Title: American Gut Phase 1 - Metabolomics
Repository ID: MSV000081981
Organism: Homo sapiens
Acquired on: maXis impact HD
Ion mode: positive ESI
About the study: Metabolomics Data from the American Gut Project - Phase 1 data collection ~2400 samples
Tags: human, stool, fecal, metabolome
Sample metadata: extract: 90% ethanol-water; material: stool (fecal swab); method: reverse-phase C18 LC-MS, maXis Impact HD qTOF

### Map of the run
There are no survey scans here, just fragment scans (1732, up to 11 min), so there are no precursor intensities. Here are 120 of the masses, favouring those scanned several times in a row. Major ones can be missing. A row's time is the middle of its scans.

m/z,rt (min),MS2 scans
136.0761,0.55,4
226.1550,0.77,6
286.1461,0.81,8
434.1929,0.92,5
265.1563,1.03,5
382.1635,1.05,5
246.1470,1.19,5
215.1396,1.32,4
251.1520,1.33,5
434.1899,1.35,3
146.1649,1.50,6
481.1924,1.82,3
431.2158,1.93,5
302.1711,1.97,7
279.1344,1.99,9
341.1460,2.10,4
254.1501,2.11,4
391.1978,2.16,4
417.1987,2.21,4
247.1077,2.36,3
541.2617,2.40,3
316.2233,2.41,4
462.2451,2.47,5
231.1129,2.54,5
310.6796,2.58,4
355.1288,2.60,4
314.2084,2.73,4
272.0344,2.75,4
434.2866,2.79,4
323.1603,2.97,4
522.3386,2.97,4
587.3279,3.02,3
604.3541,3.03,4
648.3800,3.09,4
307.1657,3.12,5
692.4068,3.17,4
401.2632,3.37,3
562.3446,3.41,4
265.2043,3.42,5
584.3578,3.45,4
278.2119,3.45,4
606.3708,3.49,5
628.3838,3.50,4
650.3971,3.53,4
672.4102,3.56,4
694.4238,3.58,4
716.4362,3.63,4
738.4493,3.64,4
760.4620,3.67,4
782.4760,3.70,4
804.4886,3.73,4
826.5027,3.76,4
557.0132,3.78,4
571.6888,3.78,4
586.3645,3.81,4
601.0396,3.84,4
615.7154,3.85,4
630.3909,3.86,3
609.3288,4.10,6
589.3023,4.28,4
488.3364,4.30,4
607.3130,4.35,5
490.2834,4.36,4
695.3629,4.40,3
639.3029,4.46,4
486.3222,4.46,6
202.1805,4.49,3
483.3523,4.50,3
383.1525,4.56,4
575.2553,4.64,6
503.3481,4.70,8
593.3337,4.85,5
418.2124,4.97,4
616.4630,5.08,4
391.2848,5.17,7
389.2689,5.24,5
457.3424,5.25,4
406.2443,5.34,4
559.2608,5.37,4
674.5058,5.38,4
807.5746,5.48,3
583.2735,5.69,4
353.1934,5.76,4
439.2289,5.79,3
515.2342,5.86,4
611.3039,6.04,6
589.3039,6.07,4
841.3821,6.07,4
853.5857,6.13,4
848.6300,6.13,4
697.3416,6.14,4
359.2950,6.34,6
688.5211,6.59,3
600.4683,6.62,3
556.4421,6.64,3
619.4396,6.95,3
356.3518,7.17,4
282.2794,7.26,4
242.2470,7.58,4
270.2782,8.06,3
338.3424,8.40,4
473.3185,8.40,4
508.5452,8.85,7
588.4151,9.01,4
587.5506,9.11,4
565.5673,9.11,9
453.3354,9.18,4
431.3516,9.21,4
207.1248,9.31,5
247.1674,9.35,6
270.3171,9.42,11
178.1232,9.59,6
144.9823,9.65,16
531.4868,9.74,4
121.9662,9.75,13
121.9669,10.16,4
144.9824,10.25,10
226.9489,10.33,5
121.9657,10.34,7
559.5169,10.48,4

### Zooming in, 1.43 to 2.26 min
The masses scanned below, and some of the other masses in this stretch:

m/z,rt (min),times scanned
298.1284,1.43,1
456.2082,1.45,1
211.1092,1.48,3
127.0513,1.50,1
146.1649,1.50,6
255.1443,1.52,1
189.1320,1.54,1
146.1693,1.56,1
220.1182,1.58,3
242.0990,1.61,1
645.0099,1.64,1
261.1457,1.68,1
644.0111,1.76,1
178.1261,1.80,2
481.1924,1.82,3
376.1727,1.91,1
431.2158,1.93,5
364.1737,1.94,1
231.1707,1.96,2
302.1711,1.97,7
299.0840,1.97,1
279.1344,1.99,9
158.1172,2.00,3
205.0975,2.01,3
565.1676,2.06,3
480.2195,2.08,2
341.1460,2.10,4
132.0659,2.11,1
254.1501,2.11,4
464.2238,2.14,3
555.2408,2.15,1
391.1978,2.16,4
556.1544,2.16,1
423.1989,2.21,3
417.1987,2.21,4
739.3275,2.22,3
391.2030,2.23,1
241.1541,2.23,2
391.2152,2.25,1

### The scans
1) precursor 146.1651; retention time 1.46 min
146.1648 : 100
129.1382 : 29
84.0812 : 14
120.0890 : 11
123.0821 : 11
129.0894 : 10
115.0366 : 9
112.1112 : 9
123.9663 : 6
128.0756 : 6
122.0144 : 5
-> C7H20N3+; most likely C7H19N3 as [M+H]+. No structure assigned.

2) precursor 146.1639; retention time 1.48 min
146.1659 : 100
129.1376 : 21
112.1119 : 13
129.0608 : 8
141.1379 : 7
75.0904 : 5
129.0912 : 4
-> Losses from the precursor: NH3 to 129.1376. Formula: undetermined. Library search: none.

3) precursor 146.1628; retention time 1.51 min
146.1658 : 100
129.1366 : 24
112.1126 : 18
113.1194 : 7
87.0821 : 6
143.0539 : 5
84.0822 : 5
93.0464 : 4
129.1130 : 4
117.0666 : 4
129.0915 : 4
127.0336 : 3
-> Losses from the precursor: NH3 to 129.1366. Formula: undetermined. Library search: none.

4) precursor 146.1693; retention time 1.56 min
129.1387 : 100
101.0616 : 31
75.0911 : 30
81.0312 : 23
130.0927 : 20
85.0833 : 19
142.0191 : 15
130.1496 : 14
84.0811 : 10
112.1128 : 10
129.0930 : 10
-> Formula: undetermined. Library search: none.

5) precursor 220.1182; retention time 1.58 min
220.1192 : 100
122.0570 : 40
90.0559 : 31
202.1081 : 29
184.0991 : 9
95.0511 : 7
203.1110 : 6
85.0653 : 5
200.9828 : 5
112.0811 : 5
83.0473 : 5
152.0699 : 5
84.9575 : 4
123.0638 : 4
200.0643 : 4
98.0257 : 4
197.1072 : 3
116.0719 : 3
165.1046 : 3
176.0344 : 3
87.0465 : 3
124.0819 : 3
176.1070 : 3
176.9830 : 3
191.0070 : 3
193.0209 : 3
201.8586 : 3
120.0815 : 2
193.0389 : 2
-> Tentatively pantothenic acid, CC(C)(CO)C(O)C(=O)NCCC(=O)O (C9H17NO5, [M+H]+).
Ranked candidates for C9H17NO5 [M+H]+: pantothenic acid, CC(C)(CO)C(O)C(=O)NCCC(=O)O 0.56; 2-[(2,4-dihydroxy-4-methylpentanoyl)amino]propanoic acid, CC(NC(=O)C(O)CC(C)(C)O)C(=O)O 0.03; none of these 0.41
Peaks: 85.0653 C5H9O+; 90.0559 C3H8NO2+; 120.0815 C8H10N+; 152.0699 C8H10NO2+; 202.1081 C9H16NO4+ loss of H2O; 220.1192 C9H18NO5+ (precursor)

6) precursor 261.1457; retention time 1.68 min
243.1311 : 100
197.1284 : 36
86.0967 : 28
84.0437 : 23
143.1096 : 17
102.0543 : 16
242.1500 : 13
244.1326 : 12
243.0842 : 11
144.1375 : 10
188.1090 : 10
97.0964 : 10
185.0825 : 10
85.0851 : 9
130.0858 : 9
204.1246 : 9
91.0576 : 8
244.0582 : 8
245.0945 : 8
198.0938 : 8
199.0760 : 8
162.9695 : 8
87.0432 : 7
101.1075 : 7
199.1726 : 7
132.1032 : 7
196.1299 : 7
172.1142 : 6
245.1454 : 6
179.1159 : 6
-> The ion is C11H21N2O5+. A better scan would help confirm this.

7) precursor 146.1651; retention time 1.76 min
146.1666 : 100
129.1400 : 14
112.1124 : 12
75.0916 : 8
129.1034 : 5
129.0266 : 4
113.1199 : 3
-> Tentatively spermidine, NCCCCNCCCN (C7H19N3, [M+H]+).

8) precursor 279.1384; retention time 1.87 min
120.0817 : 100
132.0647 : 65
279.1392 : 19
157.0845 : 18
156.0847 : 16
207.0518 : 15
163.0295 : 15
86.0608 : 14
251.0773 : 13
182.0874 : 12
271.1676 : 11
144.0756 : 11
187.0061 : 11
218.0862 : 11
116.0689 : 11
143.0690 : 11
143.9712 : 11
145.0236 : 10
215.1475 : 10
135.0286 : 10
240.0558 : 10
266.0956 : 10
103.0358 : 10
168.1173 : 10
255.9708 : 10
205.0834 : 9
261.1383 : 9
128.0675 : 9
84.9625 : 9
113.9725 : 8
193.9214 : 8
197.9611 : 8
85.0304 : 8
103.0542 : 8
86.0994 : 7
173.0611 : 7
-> Small ions: 120.0817 C8H10N+, 103.0542 C8H7+, 86.0608 C4H8NO+. Possible markers: 120.0817 (phenylalanine immonium). Formula: undetermined. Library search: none.

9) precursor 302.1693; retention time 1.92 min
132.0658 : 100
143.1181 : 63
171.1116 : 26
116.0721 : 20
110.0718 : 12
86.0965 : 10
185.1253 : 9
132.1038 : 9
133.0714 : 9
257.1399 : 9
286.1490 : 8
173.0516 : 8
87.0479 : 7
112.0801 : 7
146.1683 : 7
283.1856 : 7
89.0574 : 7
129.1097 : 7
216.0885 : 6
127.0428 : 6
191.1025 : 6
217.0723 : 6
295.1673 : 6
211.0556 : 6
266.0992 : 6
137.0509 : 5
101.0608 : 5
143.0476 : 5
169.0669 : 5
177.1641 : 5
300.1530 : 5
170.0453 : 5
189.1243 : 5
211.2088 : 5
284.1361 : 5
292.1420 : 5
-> C13H24N3O5+; most likely C13H23N3O5 as [M+H]+. No structure assigned. A better scan would help confirm this.
Ranked candidates for C13H23N3O5 [M+H]+: CC(C)CC(NC(=O)CN)C(=O)N1CC(O)CC1C(=O)O 0.13; CCC(C)C(NC(=O)CN)C(=O)N1CC(O)CC1C(=O)O (in silico) 0.03; none of these 0.84
Peaks: 86.0965 C5H12N+; 101.0608 C5H9O2+; 110.0718 C5H8N3+; 132.0658 C5H10NO3+; 143.1181 C7H15N2O+; 170.0453 C7H8NO4+; 189.1243 C8H17N2O3+; 191.1025 C7H15N2O4+

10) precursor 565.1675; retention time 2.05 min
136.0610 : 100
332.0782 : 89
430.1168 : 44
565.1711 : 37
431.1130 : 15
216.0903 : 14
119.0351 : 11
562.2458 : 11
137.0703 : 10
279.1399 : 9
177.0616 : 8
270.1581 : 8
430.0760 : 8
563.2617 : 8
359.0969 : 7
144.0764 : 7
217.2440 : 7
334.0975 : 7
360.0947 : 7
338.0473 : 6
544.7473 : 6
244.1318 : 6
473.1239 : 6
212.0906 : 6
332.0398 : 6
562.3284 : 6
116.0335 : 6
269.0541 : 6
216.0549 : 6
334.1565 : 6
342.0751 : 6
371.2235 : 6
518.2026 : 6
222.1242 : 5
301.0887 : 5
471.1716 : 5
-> C20H26N10O8P+; most likely C20H25N10O8P as [M+H]+. No structure assigned. Class: Purine nucleotides.
Ranked candidates for C20H25N10O8P [M+H]+: dApdA, Nc1ncnc2c1ncn2C1CC(O)C(COP(=O)(O)OC2CC(n3cnc4c(N)ncnc43)OC2CO)O1 0.22; Nc1ncnc2c1ncn2C1CC(O)C(COP(=O)(O)OC2CC(CO)OC2n2cnc3c(N)ncnc32)O1 0.14; Nc1ncnc2c1ncn2C1CC(O)C(COP(=O)(O)OCC2OC(n3cnc4c(N)ncnc43)CC2O)O1 0.11; Cc1cn(C2CC(N=[N+]=[N-])C(COP(=O)(O)OCC3CCC(n4cnc5c(N)ncnc54)O3)O2)c(=O)[nH]c1=O 0.04; Nc1ncc2ncn(C3CC(OP(=O)(O)OCC4OC(n5cnc6c(N)ncnc65)CC4O)C(CO)O3)c2n1 0.04; none of these 0.45
Peaks: 116.0335 C4H6NO3+; 119.0351 C5H3N4+; 144.0764 C5H10N3O2+; 177.0616 C4H9N4O4+; 565.1711 C20H26N10O8P+ (precursor)

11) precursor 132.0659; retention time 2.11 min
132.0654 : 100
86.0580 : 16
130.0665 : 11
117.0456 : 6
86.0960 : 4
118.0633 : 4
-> The ion is C5H10NO3+.

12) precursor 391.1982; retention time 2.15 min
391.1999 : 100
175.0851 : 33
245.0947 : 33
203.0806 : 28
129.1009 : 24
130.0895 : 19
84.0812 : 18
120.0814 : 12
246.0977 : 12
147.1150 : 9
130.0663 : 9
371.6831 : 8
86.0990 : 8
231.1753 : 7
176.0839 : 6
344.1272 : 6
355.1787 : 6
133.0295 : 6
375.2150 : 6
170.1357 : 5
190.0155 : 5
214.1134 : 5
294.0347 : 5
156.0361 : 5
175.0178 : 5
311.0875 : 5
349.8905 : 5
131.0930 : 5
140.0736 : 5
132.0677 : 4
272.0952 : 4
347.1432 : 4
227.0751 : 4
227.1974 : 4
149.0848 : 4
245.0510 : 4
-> Best ion formula, uncertain: C19H27N4O5+. A better scan would help confirm this.

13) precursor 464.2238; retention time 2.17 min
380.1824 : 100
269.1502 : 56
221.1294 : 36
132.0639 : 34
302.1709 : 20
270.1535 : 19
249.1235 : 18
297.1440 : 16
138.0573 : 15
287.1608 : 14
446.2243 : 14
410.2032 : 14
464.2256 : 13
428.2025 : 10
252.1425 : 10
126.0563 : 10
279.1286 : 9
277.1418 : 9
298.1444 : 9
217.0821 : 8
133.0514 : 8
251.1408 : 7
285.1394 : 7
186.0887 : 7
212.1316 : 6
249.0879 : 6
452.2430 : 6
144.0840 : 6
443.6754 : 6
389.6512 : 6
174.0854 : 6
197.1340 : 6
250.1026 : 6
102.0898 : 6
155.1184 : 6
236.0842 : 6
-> Losses from the precursor: 2 H2O to 428.2025, C6H10O5 to 302.1709. Small ions: 155.1184 C8H15N2O+. Formula: undetermined. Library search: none.

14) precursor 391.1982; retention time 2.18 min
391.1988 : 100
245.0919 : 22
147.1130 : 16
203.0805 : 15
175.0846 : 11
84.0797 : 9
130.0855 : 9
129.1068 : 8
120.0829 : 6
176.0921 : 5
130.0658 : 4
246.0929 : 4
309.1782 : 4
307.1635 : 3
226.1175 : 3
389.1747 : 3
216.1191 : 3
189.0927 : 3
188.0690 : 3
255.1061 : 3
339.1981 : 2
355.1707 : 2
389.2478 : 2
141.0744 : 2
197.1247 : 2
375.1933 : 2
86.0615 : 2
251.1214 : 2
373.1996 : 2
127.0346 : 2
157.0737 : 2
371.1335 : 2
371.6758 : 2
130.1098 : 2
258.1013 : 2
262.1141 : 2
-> Best ion formula, uncertain: C19H27N4O5+. A better scan would help confirm this.

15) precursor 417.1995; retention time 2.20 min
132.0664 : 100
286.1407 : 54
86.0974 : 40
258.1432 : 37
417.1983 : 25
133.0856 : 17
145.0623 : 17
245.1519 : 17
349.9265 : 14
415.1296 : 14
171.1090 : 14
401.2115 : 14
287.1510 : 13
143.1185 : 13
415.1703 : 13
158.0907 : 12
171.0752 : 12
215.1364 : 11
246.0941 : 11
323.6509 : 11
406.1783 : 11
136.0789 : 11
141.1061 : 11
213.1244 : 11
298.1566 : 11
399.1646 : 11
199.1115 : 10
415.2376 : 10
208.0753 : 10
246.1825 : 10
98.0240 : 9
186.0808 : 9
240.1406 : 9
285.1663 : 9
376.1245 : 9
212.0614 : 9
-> C17H29N4O8+; most likely C17H28N4O8 as [M+H]+. No structure assigned. A better scan would help confirm this.
Ranked candidates for C17H28N4O8 [M+H]+: CCC(C)C(NC(=O)C(CC(=O)O)NC(=O)CN)C(=O)N1CC(O)CC1C(=O)O (in silico) 0.07; CC(C)CC(NC(=O)CNC(=O)C(N)CC(=O)O)C(=O)N1CC(O)CC1C(=O)O (in silico) 0.06; CCC(C)C(NC(=O)CNC(=O)C(N)CC(=O)O)C(=O)N1CC(O)CC1C(=O)O (in silico) 0.04; none of these 0.83
Peaks: 86.0974 C5H12N+; 98.0240 C4H4NO2+; 132.0664 C5H10NO3+; 133.0856 C6H13O3+; 143.1185 C7H15N2O+; 199.1115 C14H15O+; 208.0753 C14H10NO+; 213.1244 C10H17N2O3+; 245.1519 C14H19N3O+•; 246.0941 C5H16N3O8+; 246.1825 C11H24N3O3+; 285.1663 C10H25N2O7+; 286.1407 C12H20N3O5+; 287.1510 C15H19N4O2+; 399.1646 C17H25N3O8+•; 417.1983 C17H29N4O8+ (precursor)

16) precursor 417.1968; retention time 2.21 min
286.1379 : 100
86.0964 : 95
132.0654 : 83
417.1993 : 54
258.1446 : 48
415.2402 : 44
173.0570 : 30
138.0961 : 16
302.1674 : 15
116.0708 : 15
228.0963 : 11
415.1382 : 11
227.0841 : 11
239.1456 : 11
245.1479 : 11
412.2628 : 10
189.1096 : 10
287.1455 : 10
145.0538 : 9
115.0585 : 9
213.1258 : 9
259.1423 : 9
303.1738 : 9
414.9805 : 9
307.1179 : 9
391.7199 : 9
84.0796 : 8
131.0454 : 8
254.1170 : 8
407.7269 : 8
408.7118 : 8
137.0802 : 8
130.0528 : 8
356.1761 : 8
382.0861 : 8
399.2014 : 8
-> C17H29N4O8+; most likely C17H28N4O8 as [M+H]+. No structure assigned. A better scan would help confirm this.
Ranked candidates for C17H28N4O8 [M+H]+: CCC(C)C(NC(=O)C(CC(=O)O)NC(=O)CN)C(=O)N1CC(O)CC1C(=O)O (in silico) 0.07; CC(C)CC(NC(=O)CNC(=O)C(N)CC(=O)O)C(=O)N1CC(O)CC1C(=O)O (in silico) 0.06; CCC(C)C(NC(=O)CNC(=O)C(N)CC(=O)O)C(=O)N1CC(O)CC1C(=O)O (in silico) 0.04; none of these 0.83
Peaks: 86.0964 C5H12N+; 116.0708 C5H10NO2+; 131.0454 C4H7N2O3+; 132.0654 C5H10NO3+; 137.0802 C5H13O4+; 254.1170 C16H16NO2+; 258.1446 C11H20N3O4+; 287.1455 C9H23N2O8+; 417.1993 C17H29N4O8+ (precursor)

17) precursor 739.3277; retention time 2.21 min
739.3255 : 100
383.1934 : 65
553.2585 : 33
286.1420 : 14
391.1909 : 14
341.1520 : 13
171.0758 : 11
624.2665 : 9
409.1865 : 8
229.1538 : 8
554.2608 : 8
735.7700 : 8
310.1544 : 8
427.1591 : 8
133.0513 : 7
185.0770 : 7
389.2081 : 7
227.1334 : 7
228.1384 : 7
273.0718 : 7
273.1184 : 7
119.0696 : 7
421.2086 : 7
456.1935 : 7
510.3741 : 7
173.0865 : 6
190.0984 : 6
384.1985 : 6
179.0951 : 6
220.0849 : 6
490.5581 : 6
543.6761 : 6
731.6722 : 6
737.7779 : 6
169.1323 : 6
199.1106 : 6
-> Best ion formula, uncertain: C31H47N8O13+. Another ion of the same compound would help confirm this.
Peaks: 119.0696 C5H11O3+; 133.0513 C6H5N4+; 171.0758 C7H11N2O3+; 185.0770 C4H13N2O6+; 190.0984 C10H12N3O+; 228.1384 C15H18NO+; 273.0718 C10H13N2O7+; 286.1420 C13H16N7O+; 310.1544 C18H20N3O2+; 456.1935 C15H30N5O11+; 739.3255 C31H47N8O13+ (precursor)

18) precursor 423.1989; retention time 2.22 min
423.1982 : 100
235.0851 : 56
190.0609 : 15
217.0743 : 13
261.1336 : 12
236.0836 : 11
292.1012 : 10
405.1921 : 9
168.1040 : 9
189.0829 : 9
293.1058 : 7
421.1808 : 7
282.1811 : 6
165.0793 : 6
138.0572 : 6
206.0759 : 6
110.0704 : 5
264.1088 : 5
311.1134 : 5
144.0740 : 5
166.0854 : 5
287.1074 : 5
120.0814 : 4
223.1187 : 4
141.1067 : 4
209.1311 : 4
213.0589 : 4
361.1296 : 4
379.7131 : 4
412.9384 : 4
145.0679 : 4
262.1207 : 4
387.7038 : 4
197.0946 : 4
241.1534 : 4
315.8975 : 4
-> Losses from the precursor: C2H8NO4P to 282.1811. Small ions: 120.0814 C8H10N+. Formula: undetermined. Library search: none.

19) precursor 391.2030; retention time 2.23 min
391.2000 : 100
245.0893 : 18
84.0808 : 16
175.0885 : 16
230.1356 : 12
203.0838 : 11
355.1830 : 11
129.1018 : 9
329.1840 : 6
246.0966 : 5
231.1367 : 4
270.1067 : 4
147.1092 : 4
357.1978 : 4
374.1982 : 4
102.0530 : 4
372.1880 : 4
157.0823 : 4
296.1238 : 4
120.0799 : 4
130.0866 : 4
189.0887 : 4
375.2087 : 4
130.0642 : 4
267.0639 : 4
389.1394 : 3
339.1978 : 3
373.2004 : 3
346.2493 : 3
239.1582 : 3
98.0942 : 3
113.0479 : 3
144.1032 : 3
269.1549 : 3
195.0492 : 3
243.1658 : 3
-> Losses from the precursor: 2 H2O to 355.1830. Small ions: 130.0866 C6H12NO2+, 84.0808 C5H10N+. Possible markers: 84.0808 (lysine or pipecolate immonium). Formula: undetermined. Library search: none.

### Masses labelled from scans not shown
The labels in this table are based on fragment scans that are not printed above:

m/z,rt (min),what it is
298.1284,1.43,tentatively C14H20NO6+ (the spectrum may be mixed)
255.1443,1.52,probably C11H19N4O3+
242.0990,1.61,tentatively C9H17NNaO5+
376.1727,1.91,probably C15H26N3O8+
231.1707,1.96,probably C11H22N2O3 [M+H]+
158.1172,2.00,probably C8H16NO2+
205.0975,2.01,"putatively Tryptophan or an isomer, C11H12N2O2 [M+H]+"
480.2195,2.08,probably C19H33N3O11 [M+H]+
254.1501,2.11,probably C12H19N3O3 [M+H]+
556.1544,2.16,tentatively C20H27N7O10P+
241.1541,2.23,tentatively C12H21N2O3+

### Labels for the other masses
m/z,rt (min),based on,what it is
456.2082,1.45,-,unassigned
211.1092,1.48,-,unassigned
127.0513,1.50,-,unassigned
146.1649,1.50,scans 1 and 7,"tentatively spermidine, C7H19N3 [M+H]+"
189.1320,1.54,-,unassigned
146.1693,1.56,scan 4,unassigned
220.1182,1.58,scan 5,"tentatively pantothenic acid, C9H17NO5 [M+H]+"
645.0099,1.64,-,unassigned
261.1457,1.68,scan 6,probably C11H21N2O5+
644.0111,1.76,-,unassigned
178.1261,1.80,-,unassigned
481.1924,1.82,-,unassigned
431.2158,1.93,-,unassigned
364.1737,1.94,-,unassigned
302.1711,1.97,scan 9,probably C13H23N3O5 [M+H]+
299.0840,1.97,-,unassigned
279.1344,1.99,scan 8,unassigned
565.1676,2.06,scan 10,probably C20H25N10O8P [M+H]+
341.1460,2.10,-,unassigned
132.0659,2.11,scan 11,probably C5H10NO3+
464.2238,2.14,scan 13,unassigned
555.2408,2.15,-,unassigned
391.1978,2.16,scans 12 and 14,tentatively C19H27N4O5+
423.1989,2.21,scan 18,unassigned
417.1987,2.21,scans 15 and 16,probably C17H28N4O8 [M+H]+
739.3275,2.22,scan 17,tentatively C31H47N8O13+
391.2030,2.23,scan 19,unassigned
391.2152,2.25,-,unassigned